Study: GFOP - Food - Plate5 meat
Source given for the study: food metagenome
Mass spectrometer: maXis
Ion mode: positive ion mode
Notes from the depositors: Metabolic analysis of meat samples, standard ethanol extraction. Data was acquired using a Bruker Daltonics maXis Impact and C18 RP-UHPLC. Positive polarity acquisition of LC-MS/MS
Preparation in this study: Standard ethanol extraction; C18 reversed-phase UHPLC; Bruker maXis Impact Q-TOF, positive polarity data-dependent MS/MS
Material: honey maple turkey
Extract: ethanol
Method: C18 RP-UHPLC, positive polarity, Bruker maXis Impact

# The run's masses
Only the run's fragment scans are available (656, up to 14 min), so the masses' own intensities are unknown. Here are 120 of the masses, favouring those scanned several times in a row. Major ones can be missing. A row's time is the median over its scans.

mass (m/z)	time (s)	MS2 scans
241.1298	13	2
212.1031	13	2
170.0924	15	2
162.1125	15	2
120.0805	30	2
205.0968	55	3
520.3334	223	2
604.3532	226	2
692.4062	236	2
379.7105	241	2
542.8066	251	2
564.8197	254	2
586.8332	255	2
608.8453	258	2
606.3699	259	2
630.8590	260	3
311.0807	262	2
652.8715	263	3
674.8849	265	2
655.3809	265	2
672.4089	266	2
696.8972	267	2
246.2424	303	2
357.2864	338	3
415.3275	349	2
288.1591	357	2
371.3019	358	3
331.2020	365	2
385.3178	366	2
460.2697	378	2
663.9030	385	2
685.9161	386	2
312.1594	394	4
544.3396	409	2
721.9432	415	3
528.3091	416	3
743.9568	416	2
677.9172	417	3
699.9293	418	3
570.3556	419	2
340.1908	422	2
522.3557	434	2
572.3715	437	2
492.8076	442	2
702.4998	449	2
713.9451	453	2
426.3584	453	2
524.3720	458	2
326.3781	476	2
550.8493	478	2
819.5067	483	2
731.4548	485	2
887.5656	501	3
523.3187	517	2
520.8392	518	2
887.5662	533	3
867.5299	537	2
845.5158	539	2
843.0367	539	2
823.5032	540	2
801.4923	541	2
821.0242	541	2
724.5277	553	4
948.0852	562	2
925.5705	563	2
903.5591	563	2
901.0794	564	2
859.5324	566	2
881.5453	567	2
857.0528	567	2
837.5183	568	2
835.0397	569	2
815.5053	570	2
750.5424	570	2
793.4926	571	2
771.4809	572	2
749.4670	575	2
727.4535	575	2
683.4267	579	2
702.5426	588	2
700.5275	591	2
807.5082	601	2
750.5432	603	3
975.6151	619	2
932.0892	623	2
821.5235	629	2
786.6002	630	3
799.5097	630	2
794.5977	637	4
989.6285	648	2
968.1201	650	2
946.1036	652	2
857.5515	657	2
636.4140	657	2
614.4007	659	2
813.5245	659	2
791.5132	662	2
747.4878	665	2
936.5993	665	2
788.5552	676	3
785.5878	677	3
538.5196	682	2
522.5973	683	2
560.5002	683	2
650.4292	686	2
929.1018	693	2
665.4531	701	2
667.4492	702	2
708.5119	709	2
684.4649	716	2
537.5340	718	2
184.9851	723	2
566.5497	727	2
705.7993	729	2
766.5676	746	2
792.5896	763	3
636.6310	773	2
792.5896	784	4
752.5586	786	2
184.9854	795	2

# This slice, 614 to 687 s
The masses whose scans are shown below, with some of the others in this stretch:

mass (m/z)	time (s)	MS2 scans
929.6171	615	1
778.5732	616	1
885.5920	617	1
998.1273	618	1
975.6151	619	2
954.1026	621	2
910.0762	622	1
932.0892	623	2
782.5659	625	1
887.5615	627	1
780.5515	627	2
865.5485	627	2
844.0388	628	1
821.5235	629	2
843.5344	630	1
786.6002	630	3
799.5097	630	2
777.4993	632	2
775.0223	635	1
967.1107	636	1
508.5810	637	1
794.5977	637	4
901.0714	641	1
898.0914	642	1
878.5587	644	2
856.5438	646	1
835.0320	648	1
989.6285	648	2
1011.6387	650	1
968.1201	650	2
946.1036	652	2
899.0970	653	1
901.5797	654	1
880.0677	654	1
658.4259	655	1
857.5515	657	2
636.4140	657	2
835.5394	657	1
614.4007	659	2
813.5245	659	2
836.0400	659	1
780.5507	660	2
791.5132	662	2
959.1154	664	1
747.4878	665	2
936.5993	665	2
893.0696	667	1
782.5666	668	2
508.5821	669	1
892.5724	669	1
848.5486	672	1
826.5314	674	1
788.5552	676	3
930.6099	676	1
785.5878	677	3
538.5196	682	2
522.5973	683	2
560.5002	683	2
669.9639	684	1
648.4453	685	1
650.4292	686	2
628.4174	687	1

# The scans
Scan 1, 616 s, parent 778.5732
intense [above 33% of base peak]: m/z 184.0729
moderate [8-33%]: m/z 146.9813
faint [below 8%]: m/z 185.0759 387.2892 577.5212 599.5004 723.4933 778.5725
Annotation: Likely formula C45H80NO7P ([M+H]+, ion C45H81NO7P+).
Peaks: 184.0729 = C5H15NO4P+ | 387.2892 = C25H39O3+ | 599.5004 = C39H67O4+ (C6H14NO3P lost) | 778.5725 = C45H81NO7P+ (precursor)

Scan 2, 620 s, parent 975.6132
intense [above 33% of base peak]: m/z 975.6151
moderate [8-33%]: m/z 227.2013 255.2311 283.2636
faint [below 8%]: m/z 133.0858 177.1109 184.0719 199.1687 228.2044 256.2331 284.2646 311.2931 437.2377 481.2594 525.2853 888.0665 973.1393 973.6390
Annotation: [M+NH4]+ of C53H83NO14: 001, RAD, COC1CC2CCC(C)C(O)(O2)C(=O)C(=O)N2CCCCC2C(=O)OC(C(C)CC2CCC(OCCO)C(OC)C2)CC(=O)C(C)C=C(C)C(O)C(OC)C(=O)C(C)CC(C)C=CC=CC=C1C, or an isomer much like it.
Possible structures for C53H83NO14 [M+NH4]+ (probability): 001, RAD, COC1CC2CCC(C)C(O)(O2)C(=O)C(=O)N2CCCCC2C(=O)OC(C(C)CC2CCC(OCCO)C(OC)C2)CC(=O)C(C)C=C(C)C(O)C(OC)C(=O)C(C)CC(C)C=CC=CC=C1C 11% | something else 89%
Peaks: 199.1687 = C12H23O2+ | 227.2013 = C14H27O2+ | 255.2311 = C16H31O2+ | 283.2636 = C18H35O2+ | 311.2931 = C20H39O2+ | 437.2377 = C20H37O10+ | 481.2594 = C29H37O6+ | 975.6151 = C53H87N2O14+ (precursor)

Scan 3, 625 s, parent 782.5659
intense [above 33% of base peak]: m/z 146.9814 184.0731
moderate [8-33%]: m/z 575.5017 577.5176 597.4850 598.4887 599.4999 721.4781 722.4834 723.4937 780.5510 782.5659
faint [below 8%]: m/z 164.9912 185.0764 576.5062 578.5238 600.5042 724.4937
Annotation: Ion formula probably C42H82NNaO8P+. Class: Glycerophospholipids.
Peaks: 146.9814 = C2H5NaO4P+ | 723.4937 = C39H73NaO8P+ (C3H9N lost) | 782.5659 = C42H82NNaO8P+ (precursor)

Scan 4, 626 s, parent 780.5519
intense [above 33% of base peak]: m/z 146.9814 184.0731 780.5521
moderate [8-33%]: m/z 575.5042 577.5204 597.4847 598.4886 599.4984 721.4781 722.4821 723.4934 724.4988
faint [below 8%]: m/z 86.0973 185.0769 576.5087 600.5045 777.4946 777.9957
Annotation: Ion formula probably C42H80NNaO8P+. Class: Glycerophospholipids.
Peaks: 146.9814 = C2H5NaO4P+ | 575.5042 = C37H67O4+ | 577.5204 = C37H69O4+ | 599.4984 = C37H68NaO4+ (C5H12NO4P lost) | 721.4781 = C39H71NaO8P+ (C3H9N lost) | 723.4934 = C39H73NaO8P+ (C3H7N lost) | 780.5521 = C42H80NNaO8P+ (precursor)

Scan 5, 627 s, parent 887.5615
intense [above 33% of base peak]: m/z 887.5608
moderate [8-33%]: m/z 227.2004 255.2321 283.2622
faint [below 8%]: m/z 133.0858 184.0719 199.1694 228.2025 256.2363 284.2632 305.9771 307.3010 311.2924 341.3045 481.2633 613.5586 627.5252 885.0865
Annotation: Ion formula probably C47H84O13P+. This scan alone may not settle the call.
Peaks: 199.1694 = C12H23O2+ | 227.2004 = C14H27O2+ | 255.2321 = C16H31O2+ | 283.2622 = C18H35O2+ | 305.9771 = C9H7O10P+• | 307.3010 = C21H39O+ | 311.2924 = C20H39O2+ | 341.3045 = C21H41O3+ | 613.5586 = C41H73O3+ | 887.5608 = C47H84O13P+ (precursor)

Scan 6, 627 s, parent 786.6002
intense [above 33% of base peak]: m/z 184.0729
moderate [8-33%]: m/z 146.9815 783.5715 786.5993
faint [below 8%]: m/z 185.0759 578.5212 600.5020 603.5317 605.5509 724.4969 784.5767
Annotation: Composition C44H85NO8P+; not identified further. Class: Glycerophospholipids.
Peaks: 184.0729 = C5H15NO4P+ | 605.5509 = C39H73O4+ (C5H12NO4P lost) | 786.5993 = C44H85NO8P+ (precursor)

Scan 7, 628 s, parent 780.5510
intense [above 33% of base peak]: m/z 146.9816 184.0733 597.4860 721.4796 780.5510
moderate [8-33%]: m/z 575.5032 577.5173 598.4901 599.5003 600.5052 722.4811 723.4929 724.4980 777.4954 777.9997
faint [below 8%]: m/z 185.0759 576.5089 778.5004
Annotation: Ion formula probably C42H80NNaO8P+. Class: Glycerophospholipids.
Peaks: 146.9816 = C2H5NaO4P+ | 721.4796 = C39H71NaO8P+ (C3H9N lost) | 723.4929 = C39H73NaO8P+ (C3H7N lost) | 780.5510 = C42H80NNaO8P+ (precursor)

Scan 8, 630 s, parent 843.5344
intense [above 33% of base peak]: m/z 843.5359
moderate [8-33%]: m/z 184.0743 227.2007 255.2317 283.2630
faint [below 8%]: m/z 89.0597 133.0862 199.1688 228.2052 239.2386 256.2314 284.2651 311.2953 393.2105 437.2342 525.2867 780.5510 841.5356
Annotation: By mass alone: 133.0862 C6H13O3+, 89.0597 C4H9O2+. Formula: undetermined. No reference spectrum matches.

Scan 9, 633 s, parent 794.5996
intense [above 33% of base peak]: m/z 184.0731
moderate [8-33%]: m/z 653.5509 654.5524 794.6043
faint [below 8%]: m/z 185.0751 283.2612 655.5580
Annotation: Likely the lipid PC O-38:5 (C46H84NO7P, [M+H]+).
Peaks: 184.0731 = C5H15NO4P+ | 794.6043 = C46H85NO7P+ (precursor)

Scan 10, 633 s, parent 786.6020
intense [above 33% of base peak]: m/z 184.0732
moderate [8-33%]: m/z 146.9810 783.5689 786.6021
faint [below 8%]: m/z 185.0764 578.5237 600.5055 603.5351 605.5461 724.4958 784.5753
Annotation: Composition C44H85NO8P+; not identified further. Class: Glycerophospholipids.
Peaks: 184.0732 = C5H15NO4P+ | 786.6021 = C44H85NO8P+ (precursor)

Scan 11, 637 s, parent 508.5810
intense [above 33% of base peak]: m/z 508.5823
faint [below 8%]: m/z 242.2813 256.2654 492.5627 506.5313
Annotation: Composition C35H74N+; not identified further. This scan alone may not settle the call.

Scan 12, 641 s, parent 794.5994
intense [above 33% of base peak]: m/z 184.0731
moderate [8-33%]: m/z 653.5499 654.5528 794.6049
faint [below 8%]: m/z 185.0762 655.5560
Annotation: Likely the lipid PC O-38:5 (C46H84NO7P, [M+H]+).
Peaks: 184.0731 = C5H15NO4P+ | 794.6049 = C46H85NO7P+ (precursor)

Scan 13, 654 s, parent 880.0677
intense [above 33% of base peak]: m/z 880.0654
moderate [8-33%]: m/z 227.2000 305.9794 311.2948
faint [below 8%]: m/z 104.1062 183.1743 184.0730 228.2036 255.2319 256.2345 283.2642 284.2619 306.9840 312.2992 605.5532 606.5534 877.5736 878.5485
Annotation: By mass alone: 104.1062 C5H14NO+. Formula: undetermined. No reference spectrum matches.

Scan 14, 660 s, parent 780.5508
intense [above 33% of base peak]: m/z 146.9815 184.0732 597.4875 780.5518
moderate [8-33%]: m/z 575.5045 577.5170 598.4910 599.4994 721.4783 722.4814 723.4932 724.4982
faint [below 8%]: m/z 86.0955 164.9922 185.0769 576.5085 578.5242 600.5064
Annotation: Composition C42H80NNaO8P+; not identified further. Class: Glycerophospholipids.
Peaks: 86.0955 = C5H12N+ | 146.9815 = C2H5NaO4P+ | 575.5045 = C37H67O4+ | 600.5064 = C33H72NNaO4P+ (C9H8O4 lost) | 721.4783 = C39H71NaO8P+ (C3H9N lost) | 723.4932 = C39H73NaO8P+ (C3H7N lost) | 780.5518 = C42H80NNaO8P+ (precursor)

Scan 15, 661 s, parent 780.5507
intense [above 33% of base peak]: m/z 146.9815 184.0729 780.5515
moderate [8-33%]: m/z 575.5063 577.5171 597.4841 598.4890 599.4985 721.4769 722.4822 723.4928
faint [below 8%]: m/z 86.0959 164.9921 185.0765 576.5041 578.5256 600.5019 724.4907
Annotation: Ion formula probably C42H80NNaO8P+. Class: Glycerophospholipids.
Peaks: 86.0959 = C5H12N+ | 146.9815 = C2H5NaO4P+ | 164.9921 = C2H7NaO5P+ | 598.4890 = C33H70NNaO4P+ (C9H10O4 lost) | 599.4985 = C37H68NaO4+ (C5H12NO4P lost) | 721.4769 = C39H71NaO8P+ (C3H9N lost) | 723.4928 = C39H73NaO8P+ (C3H7N lost) | 724.4907 = C38H72NNaO8P+ (C4H8 lost) | 780.5515 = C42H80NNaO8P+ (precursor)

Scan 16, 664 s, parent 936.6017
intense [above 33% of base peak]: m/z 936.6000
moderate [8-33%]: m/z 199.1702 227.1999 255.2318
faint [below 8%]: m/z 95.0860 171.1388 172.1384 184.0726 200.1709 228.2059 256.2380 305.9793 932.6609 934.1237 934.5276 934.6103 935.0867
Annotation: By mass alone: 171.1388 C10H19O2+, 95.0860 C7H11+. Formula: undetermined. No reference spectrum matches.

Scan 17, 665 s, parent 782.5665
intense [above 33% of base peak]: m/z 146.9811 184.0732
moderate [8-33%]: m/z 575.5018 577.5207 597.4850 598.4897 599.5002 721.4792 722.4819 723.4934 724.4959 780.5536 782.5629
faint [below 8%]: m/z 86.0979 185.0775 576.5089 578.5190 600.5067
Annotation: Ion formula probably C42H82NNaO8P+. Class: Glycerophospholipids.
Peaks: 146.9811 = C2H5NaO4P+ | 576.5089 = C33H71NO4P+ | 600.5067 = C33H72NNaO4P+ (C9H10O4 lost) | 723.4934 = C39H73NaO8P+ (C3H9N lost) | 782.5629 = C42H82NNaO8P+ (precursor)

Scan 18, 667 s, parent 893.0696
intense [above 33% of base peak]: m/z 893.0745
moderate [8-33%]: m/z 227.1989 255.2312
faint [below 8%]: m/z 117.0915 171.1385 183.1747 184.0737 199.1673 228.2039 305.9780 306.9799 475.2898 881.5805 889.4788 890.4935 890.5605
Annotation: By mass alone: 171.1385 C10H19O2+, 117.0915 C6H13O2+. Formula: undetermined. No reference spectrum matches.

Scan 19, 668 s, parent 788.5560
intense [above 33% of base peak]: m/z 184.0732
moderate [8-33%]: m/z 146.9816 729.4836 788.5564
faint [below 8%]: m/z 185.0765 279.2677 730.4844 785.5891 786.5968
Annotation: Ion formula probably C44H80NNaO7P+. Class: Glycerophospholipids.
Peaks: 146.9816 = C2H5NaO4P+ | 729.4836 = C41H71NaO7P+ (C3H9N lost) | 788.5564 = C44H80NNaO7P+ (precursor)

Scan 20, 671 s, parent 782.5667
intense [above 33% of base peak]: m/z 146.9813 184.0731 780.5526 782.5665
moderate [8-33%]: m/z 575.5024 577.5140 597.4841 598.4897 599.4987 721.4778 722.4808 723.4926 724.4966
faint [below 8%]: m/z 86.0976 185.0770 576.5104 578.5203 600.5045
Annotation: Ion formula probably C42H82NNaO8P+. Class: Glycerophospholipids.
Peaks: 146.9813 = C2H5NaO4P+ | 577.5140 = C35H70NaO4+ | 599.4987 = C37H68NaO4+ (C5H14NO4P lost) | 723.4926 = C39H73NaO8P+ (C3H9N lost) | 782.5665 = C42H82NNaO8P+ (precursor)

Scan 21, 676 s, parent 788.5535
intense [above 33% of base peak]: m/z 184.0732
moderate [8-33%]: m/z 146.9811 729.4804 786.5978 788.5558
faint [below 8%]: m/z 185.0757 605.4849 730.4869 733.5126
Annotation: Ion formula probably C44H80NNaO7P+. This scan alone may not settle the call.
Peaks: 146.9811 = C2H5NaO4P+ | 729.4804 = C41H71NaO7P+ (C3H9N lost) | 788.5558 = C44H80NNaO7P+ (precursor)

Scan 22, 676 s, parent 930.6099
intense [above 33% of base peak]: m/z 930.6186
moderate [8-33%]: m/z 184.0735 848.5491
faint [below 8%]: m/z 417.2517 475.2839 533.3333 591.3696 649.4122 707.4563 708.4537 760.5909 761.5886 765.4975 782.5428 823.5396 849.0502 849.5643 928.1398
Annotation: Formula: undetermined. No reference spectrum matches.

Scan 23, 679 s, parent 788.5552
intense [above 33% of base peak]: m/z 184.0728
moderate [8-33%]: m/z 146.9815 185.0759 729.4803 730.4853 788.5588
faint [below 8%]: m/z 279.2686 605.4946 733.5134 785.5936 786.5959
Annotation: Ion formula probably C44H80NNaO7P+. Class: Glycerophospholipids.
Peaks: 146.9815 = C2H5NaO4P+ | 605.4946 = C41H65O3+ | 729.4803 = C41H71NaO7P+ (C3H9N lost) | 730.4853 = C41H72NaO7P+• | 788.5588 = C44H80NNaO7P+ (precursor)

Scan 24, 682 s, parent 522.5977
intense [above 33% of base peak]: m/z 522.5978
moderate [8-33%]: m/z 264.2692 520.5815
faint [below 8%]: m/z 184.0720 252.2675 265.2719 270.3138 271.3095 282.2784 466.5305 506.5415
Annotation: Likely formula C36H75N ([M+H]+, ion C36H76N+).

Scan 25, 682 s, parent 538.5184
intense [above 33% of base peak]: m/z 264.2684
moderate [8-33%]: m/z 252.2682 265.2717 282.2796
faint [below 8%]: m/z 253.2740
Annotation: Cer 18:1;O2/16:0, C34H67NO3, [M+H]+; ceramide by its class-specific fragments.
Peaks: 252.2682 = C17H34N+ | 264.2684 = C18H34N+ | 282.2796 = C18H36NO+

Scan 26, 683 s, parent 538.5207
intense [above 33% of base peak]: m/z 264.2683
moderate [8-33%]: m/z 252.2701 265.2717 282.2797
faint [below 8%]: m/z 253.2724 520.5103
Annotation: ceramide; Cer 18:1;O2/16:0; C34H67NO3; [M+H]+.
Peaks: 264.2683 = C18H34N+ | 282.2797 = C18H36NO+

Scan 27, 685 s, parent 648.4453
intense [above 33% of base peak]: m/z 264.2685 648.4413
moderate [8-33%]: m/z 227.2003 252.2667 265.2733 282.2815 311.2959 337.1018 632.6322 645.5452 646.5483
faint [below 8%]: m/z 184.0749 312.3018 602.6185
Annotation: Ranked ion formulas (unconfirmed): C37H62NO8+, score 0.15. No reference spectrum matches.

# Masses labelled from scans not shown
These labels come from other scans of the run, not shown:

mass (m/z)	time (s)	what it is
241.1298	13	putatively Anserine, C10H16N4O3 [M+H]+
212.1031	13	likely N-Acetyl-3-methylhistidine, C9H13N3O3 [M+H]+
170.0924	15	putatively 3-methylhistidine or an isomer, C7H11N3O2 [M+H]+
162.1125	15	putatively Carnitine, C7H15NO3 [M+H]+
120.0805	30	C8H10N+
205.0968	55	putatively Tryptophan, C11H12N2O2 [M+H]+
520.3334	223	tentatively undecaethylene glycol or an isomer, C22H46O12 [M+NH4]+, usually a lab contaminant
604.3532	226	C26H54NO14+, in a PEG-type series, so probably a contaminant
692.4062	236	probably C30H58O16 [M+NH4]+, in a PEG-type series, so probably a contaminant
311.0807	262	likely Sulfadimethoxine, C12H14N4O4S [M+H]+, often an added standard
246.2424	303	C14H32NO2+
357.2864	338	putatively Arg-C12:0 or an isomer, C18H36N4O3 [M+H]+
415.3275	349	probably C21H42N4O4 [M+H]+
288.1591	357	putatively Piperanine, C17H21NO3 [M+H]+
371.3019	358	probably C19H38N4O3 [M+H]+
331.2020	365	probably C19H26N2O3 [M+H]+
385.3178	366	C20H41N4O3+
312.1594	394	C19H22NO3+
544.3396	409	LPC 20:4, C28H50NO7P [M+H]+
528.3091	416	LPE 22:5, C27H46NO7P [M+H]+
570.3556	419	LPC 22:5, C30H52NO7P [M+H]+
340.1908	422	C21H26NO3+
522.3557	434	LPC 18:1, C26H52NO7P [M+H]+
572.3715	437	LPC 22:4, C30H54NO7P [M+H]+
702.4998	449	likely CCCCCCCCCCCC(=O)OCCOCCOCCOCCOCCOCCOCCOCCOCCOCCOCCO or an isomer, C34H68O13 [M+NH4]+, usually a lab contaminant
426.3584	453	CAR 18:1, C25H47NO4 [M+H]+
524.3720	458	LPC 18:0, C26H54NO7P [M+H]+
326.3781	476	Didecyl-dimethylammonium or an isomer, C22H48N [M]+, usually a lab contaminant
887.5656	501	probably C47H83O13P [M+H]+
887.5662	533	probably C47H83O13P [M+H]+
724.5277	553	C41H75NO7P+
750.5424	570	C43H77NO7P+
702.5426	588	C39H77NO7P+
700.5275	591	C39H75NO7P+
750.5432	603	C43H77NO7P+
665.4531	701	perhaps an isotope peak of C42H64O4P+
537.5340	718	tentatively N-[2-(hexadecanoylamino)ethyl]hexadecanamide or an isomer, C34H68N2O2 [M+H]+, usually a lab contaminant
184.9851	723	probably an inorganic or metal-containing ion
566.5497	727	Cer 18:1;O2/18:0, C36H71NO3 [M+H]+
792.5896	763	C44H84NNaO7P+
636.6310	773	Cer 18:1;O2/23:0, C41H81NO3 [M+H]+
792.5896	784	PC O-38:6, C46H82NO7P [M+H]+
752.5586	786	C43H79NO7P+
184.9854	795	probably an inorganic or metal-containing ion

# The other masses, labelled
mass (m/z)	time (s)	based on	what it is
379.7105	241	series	probably a PEG-type polymer or detergent, in a series 44.026 Da apart in neutral mass
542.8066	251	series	probably a PEG-type polymer or detergent, in a series 44.026 Da apart in neutral mass
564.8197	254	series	probably a PEG-type polymer or detergent, in a series 44.026 Da apart in neutral mass
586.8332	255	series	probably a PEG-type polymer or detergent, in a series 44.026 Da apart in neutral mass
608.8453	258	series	probably a PEG-type polymer or detergent, in a series 44.026 Da apart in neutral mass
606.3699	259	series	probably a PEG-type polymer or detergent, in a series 44.026 Da apart in neutral mass
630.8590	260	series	probably a PEG-type polymer or detergent, in a series 44.026 Da apart in neutral mass
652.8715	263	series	probably a PEG-type polymer or detergent, in a series 44.026 Da apart in neutral mass
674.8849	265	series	probably a PEG-type polymer or detergent, in a series 44.026 Da apart in neutral mass
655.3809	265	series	probably a PEG-type polymer or detergent, in a series 44.026 Da apart in neutral mass
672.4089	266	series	probably a PEG-type polymer or detergent, in a series 44.026 Da apart in neutral mass
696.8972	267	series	probably a PEG-type polymer or detergent, in a series 44.026 Da apart in neutral mass
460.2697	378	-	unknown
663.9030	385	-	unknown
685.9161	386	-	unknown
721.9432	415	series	probably a PEG-type polymer or detergent, in a series 44.026 Da apart in neutral mass
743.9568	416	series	probably a PEG-type polymer or detergent, in a series 44.026 Da apart in neutral mass
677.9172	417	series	probably a PEG-type polymer or detergent, in a series 44.026 Da apart in neutral mass
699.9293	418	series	probably a PEG-type polymer or detergent, in a series 44.026 Da apart in neutral mass
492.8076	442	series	probably a PEG-type polymer or detergent, in a series 44.026 Da apart in neutral mass
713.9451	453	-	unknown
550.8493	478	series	probably a PEG-type polymer or detergent, in a series 44.026 Da apart in neutral mass
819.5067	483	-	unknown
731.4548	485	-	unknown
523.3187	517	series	probably a PEG-type polymer or detergent, in a series 44.026 Da apart in neutral mass
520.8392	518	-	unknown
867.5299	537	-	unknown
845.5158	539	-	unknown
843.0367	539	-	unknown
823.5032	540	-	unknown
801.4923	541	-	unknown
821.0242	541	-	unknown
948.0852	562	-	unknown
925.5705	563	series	probably a PEG-type polymer or detergent, in a series 44.026 Da apart in neutral mass
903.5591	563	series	probably a PEG-type polymer or detergent, in a series 44.026 Da apart in neutral mass
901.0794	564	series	probably a PEG-type polymer or detergent, in a series 44.026 Da apart in neutral mass
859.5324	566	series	probably a PEG-type polymer or detergent, in a series 44.026 Da apart in neutral mass
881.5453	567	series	probably a PEG-type polymer or detergent, in a series 44.026 Da apart in neutral mass
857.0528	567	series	probably a PEG-type polymer or detergent, in a series 44.026 Da apart in neutral mass
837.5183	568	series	probably a PEG-type polymer or detergent, in a series 44.026 Da apart in neutral mass
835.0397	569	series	probably a PEG-type polymer or detergent, in a series 44.026 Da apart in neutral mass
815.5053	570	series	probably a PEG-type polymer or detergent, in a series 44.026 Da apart in neutral mass
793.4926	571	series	probably a PEG-type polymer or detergent, in a series 44.026 Da apart in neutral mass
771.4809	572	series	probably a PEG-type polymer or detergent, in a series 44.026 Da apart in neutral mass
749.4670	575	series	probably a PEG-type polymer or detergent, in a series 44.026 Da apart in neutral mass
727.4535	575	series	probably a PEG-type polymer or detergent, in a series 44.026 Da apart in neutral mass
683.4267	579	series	probably a PEG-type polymer or detergent, in a series 44.026 Da apart in neutral mass
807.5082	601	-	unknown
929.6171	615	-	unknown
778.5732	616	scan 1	probably C45H80NO7P [M+H]+
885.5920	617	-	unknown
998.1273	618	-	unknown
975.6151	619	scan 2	001, RAD or an isomer, C53H83NO14 [M+NH4]+
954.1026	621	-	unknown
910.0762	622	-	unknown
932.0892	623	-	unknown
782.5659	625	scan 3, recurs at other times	tentatively C42H82NNaO8P+ (perhaps background, or a peak's tail)
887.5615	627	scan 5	tentatively C47H84O13P+, in a PEG-type series, so probably a contaminant
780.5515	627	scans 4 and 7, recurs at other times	tentatively C42H80NNaO8P+ (perhaps background, or a peak's tail)
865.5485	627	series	probably a PEG-type polymer or detergent, in a series 44.026 Da apart in neutral mass
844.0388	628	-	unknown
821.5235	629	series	probably a PEG-type polymer or detergent, in a series 44.026 Da apart in neutral mass
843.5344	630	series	probably a PEG-type polymer or detergent, in a series 44.026 Da apart in neutral mass
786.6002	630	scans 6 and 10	C44H85NO8P+
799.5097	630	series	probably a PEG-type polymer or detergent, in a series 44.026 Da apart in neutral mass
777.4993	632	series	probably a PEG-type polymer or detergent, in a series 44.026 Da apart in neutral mass
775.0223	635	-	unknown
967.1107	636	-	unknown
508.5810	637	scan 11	probably C35H74N+
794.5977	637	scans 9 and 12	likely PC O-38:5, C46H84NO7P [M+H]+
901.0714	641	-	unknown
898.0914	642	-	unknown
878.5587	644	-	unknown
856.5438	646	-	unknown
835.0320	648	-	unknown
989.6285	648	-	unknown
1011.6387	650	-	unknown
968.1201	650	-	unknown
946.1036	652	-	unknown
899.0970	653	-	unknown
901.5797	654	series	probably a PEG-type polymer or detergent, in a series 44.026 Da apart in neutral mass
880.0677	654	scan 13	unknown
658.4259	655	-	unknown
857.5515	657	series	probably a PEG-type polymer or detergent, in a series 44.026 Da apart in neutral mass
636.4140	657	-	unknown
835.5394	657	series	probably a PEG-type polymer or detergent, in a series 44.026 Da apart in neutral mass
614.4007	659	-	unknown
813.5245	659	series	probably a PEG-type polymer or detergent, in a series 44.026 Da apart in neutral mass
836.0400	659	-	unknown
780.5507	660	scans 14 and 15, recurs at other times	C42H80NNaO8P+ (perhaps background, or a peak's tail)
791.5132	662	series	probably a PEG-type polymer or detergent, in a series 44.026 Da apart in neutral mass
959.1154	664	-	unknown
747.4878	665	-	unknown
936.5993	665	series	probably a PEG-type polymer or detergent, in a series 44.026 Da apart in neutral mass
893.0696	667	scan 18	unknown
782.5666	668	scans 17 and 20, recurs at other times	tentatively C42H82NNaO8P+ (perhaps background, or a peak's tail)
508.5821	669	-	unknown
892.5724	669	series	probably a PEG-type polymer or detergent, in a series 44.026 Da apart in neutral mass
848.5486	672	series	probably a PEG-type polymer or detergent, in a series 44.026 Da apart in neutral mass
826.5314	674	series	probably a PEG-type polymer or detergent, in a series 44.026 Da apart in neutral mass
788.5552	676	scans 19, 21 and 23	tentatively C44H80NNaO7P+
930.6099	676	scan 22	unknown
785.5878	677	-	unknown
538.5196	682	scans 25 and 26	Cer 18:1;O2/16:0, C34H67NO3 [M+H]+
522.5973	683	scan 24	probably C36H75N [M+H]+
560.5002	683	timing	probably [M+Na]+ of the molecule that gives 538.5196 (Cer 18:1;O2/16:0)
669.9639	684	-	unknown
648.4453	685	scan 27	unknown
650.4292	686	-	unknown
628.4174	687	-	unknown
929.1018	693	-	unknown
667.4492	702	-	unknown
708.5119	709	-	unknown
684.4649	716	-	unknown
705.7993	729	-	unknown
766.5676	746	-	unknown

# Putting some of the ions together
- At 682 s, 2 masses probably come from one molecule, Cer 18:1;O2/16:0 (C34H67NO3): 538.5196 [M+H]+ and 560.5002 [M+Na]+.